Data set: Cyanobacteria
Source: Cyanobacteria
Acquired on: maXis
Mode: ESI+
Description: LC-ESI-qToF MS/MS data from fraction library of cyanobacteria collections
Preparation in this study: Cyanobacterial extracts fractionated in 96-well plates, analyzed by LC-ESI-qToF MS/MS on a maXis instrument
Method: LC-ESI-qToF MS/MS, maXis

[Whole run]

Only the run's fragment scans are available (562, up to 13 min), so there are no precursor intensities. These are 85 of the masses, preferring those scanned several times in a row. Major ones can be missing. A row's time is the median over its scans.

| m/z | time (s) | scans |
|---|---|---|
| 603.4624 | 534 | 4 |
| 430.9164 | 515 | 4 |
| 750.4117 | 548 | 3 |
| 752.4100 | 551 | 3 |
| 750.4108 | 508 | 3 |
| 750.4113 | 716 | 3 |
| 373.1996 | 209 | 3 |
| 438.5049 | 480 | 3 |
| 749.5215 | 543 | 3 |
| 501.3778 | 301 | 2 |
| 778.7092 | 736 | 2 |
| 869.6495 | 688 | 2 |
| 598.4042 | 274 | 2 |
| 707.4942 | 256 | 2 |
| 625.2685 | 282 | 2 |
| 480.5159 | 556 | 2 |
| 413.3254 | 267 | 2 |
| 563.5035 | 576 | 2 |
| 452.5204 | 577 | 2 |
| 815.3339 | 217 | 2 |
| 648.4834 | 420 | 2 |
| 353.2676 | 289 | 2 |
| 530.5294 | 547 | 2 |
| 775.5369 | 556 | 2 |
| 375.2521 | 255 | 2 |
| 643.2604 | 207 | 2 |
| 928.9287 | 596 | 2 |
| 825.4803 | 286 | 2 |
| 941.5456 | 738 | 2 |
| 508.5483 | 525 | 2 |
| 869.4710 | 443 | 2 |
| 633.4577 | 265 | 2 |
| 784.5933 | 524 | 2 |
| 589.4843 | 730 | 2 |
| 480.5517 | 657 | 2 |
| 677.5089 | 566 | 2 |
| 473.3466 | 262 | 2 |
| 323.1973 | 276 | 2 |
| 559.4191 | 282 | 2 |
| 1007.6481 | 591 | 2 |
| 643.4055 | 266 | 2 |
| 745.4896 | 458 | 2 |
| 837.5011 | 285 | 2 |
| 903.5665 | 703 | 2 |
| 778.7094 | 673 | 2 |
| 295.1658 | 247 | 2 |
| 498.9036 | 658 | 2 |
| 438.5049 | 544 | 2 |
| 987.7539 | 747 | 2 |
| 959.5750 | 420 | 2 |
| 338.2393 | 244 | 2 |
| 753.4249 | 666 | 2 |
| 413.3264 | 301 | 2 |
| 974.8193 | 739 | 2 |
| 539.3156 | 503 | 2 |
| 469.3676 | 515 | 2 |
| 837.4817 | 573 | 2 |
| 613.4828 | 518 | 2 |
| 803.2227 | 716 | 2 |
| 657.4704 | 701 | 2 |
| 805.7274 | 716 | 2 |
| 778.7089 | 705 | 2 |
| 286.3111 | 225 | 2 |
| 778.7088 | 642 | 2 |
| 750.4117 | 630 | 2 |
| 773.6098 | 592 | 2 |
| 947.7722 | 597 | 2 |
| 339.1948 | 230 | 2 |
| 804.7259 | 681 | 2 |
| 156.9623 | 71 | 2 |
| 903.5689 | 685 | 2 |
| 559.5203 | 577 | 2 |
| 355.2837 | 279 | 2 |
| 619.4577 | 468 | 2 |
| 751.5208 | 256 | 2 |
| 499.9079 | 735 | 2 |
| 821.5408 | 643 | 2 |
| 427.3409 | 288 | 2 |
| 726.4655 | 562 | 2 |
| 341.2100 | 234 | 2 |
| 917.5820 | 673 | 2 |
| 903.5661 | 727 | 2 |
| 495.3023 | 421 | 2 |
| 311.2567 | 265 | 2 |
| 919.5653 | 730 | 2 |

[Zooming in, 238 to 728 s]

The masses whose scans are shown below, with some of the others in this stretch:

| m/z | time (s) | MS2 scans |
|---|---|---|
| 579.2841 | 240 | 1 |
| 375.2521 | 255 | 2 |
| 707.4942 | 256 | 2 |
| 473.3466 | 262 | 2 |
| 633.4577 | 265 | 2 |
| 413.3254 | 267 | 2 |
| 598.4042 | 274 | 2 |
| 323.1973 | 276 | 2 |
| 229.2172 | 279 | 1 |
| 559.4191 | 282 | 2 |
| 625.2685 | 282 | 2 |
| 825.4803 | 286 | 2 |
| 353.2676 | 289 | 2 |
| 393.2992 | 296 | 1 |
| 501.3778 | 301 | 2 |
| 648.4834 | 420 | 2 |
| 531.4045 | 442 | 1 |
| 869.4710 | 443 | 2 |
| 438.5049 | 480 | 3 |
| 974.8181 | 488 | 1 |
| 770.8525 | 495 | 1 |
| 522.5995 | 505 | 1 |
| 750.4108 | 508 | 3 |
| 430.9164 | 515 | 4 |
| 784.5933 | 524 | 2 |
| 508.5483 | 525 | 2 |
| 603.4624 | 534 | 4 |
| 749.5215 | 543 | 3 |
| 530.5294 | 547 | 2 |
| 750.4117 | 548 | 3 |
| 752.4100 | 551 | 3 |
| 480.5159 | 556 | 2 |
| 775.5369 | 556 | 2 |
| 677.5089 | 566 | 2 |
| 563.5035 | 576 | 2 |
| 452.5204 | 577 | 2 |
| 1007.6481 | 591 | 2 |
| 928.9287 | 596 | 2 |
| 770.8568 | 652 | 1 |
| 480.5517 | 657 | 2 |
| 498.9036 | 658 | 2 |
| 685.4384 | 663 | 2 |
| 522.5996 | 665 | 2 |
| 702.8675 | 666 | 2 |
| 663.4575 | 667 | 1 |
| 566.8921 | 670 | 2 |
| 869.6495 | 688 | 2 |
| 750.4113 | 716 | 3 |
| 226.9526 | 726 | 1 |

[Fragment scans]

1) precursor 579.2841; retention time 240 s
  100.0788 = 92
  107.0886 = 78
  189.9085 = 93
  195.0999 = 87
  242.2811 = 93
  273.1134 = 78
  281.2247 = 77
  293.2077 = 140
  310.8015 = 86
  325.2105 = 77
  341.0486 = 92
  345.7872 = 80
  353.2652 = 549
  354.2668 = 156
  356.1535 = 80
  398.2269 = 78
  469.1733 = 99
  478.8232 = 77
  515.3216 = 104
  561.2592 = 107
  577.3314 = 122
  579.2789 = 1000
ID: Ion C25H48NaO11S+, likely [M+Na]+ of C25H48O11S; structure open. Likely class: Glycerolipids. This ion alone may not settle the call.
Peak assignments: 341.0486 = C9H18NaO10S+; 515.3216 = C25H48NaO9+ (O2S lost); 579.2789 = C25H48NaO11S+ precursor

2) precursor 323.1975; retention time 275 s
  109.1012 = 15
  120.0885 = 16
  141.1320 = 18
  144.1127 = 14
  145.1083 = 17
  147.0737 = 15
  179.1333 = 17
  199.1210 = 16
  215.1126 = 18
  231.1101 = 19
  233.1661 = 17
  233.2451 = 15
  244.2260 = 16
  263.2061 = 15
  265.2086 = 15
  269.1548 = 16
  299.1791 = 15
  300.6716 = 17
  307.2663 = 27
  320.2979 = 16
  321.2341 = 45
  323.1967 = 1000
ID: Ion formula probably C20H28NaO2+. This ion alone may not settle the call.

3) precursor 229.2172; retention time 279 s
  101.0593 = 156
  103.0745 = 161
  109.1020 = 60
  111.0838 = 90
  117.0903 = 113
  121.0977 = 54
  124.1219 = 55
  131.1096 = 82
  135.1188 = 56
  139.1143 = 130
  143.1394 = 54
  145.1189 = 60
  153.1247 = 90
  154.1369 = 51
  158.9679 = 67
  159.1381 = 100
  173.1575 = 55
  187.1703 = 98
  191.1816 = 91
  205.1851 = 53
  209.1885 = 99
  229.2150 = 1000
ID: The ion is C14H29O2+.

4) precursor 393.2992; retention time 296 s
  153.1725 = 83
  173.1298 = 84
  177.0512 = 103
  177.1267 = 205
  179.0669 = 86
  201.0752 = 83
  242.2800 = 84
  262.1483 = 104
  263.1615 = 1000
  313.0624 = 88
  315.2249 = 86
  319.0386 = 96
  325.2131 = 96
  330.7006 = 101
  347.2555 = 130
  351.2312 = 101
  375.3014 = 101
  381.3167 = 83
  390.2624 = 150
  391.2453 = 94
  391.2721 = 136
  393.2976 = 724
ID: Ion formula probably C24H41O4+.
Peak assignments: 177.1267 = C12H17O+; 263.1615 = C16H23O3+; 347.2555 = C22H35O3+ (C2H6O lost); 393.2976 = C24H41O4+ precursor

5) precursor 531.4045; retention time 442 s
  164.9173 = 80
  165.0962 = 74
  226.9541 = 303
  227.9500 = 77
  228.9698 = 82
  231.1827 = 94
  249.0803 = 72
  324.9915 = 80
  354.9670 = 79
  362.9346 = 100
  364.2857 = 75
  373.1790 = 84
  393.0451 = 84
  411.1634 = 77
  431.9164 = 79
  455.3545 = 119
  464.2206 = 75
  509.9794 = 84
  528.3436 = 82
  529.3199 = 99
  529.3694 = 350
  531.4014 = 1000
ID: Ion formula probably C33H55O5+.

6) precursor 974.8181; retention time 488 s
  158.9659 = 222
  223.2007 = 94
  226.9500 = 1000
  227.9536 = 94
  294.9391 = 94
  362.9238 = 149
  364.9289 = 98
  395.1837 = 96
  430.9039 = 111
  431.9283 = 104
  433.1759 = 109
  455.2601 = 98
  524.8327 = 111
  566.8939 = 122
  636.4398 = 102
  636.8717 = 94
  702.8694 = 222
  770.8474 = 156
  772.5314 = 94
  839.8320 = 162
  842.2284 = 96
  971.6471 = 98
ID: Ion formula probably C63H108NO6+. Some main peaks are unassigned, so the spectrum may be mixed.

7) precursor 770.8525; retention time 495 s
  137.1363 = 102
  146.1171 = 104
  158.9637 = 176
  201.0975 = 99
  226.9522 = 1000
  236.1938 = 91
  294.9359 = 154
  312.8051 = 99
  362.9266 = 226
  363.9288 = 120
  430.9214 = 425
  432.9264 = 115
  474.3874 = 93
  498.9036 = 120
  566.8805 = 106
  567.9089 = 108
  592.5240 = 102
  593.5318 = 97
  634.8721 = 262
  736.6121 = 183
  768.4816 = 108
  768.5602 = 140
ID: Reads as salt cluster ion. A better scan would help confirm this.

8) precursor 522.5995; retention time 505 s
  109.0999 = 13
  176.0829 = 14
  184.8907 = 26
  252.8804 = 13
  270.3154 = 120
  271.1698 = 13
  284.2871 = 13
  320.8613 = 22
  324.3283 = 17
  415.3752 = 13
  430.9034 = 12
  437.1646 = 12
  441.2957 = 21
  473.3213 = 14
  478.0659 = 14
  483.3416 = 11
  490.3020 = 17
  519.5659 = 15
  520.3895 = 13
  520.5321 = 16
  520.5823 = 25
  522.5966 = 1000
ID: Ion formula probably C36H76N+. A better scan would help confirm this.

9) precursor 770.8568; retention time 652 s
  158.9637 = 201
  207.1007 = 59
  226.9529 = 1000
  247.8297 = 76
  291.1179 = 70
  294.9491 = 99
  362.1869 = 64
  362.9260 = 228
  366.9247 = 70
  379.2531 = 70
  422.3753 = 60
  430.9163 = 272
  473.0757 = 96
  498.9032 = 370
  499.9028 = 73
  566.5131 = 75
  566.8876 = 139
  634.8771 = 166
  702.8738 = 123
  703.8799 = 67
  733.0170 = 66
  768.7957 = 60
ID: Likely salt cluster ion: C11H7O18F6Na10+. A better scan would help confirm this.

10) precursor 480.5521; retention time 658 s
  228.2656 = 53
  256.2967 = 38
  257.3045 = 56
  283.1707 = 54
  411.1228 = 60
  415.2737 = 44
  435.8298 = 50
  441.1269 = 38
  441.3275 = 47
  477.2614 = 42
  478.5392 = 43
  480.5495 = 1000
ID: Ion formula probably C33H70N+. A better scan would help confirm this.

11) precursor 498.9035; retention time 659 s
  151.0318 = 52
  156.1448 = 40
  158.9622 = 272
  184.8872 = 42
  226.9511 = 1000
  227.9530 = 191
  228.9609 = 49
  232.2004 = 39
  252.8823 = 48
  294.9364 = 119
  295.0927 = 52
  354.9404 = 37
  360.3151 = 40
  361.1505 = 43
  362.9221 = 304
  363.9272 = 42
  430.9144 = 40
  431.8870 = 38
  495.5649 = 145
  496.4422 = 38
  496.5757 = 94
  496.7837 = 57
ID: Reads as salt cluster ion.

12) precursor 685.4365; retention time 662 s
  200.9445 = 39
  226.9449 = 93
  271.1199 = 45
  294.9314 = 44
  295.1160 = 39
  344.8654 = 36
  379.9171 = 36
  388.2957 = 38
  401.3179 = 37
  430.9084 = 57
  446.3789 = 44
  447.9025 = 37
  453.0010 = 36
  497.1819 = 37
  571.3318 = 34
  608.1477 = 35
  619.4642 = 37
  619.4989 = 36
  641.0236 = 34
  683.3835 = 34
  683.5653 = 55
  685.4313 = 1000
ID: The ion is C42H63NaO4P+. This ion alone may not settle the call.

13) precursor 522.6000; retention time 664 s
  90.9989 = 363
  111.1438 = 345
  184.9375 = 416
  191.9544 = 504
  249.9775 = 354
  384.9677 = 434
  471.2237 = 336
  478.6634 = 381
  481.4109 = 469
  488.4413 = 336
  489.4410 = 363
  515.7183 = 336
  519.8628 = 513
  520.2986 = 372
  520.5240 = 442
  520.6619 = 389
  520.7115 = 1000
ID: Ion formula probably C36H76N+. A better scan would help confirm this.

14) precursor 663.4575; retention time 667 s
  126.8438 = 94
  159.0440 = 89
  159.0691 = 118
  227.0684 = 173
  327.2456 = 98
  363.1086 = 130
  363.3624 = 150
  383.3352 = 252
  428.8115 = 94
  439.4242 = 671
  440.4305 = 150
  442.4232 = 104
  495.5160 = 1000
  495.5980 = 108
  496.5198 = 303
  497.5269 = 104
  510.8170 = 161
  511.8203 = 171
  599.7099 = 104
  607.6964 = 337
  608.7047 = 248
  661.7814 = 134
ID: Ion formula probably C42H64O4P+. A better scan would help confirm this. Some main peaks are unassigned, so the spectrum may be mixed.

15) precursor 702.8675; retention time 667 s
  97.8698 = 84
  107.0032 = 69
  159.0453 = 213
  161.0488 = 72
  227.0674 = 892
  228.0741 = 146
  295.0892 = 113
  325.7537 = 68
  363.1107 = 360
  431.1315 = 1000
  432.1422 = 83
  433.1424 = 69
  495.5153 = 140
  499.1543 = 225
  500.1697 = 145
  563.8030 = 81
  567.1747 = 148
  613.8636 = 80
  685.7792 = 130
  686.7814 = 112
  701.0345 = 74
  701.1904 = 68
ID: Reads as salt cluster ion. A better scan would help confirm this.

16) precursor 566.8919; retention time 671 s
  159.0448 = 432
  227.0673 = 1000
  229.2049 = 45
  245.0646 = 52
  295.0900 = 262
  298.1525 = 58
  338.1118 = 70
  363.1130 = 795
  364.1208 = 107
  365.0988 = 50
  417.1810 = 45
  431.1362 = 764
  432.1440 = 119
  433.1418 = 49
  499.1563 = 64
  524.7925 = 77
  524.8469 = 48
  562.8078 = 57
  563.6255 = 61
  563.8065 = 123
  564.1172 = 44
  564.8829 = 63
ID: Reads as salt cluster ion. A better scan would help confirm this.

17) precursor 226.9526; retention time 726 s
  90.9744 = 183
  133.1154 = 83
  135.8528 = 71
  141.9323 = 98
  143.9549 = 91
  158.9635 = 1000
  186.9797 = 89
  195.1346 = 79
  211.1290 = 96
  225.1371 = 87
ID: Reads as salt cluster ion.

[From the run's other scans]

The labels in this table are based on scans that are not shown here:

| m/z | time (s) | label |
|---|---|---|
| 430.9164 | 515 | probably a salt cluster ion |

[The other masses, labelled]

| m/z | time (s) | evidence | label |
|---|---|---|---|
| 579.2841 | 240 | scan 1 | probably C25H48O11S [M+Na]+ |
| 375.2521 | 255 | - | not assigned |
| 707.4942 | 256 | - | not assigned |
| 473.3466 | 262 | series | likely a PEG-type polymer or detergent, one of a series with steps of C2H4O |
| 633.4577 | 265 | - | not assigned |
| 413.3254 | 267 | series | likely a PEG-type polymer or detergent, one of a series with steps of C2H4O |
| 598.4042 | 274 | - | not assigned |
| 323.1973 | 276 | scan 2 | tentatively C20H28NaO2+ |
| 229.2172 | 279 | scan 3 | probably C14H29O2+ |
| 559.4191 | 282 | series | likely a PEG-type polymer or detergent, one of a series with steps of C2H4O |
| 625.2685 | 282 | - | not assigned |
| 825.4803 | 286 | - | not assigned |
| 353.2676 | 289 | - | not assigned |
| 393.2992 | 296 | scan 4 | tentatively C24H41O4+ |
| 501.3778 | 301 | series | likely a PEG-type polymer or detergent, one of a series with steps of C2H4O |
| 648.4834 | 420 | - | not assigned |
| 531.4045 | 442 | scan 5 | tentatively C33H55O5+ |
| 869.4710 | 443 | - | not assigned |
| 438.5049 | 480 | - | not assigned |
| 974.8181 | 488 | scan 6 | tentatively C63H108NO6+ (the spectrum may be mixed) |
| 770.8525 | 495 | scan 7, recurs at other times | probably a salt cluster ion (perhaps background, or a peak's tail) |
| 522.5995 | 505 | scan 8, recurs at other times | tentatively C36H76N+ (perhaps background, or a peak's tail) |
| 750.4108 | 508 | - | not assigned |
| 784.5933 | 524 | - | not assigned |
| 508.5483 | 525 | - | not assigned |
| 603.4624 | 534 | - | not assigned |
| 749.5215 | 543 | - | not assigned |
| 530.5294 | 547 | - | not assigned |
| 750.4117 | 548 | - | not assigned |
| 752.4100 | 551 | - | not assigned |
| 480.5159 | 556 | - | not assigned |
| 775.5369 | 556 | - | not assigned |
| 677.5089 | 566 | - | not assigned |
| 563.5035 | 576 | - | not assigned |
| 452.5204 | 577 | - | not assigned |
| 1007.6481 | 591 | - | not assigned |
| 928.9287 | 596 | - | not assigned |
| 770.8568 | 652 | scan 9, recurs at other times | probably a salt cluster ion (perhaps background, or a peak's tail) |
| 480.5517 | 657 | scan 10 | tentatively C33H70N+ |
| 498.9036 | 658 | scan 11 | probably a salt cluster ion |
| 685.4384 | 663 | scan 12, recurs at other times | probably C42H63NaO4P+ (perhaps background, or a peak's tail) |
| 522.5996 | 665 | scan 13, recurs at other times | tentatively C36H76N+ (perhaps background, or a peak's tail) |
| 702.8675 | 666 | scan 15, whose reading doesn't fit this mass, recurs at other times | not assigned (perhaps background, or a peak's tail) |
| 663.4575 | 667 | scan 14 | tentatively C42H64O4P+ (the spectrum may be mixed) |
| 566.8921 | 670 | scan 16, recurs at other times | probably a salt cluster ion (perhaps background, or a peak's tail) |
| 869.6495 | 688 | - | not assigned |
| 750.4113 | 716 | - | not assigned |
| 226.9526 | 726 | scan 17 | probably a salt cluster ion |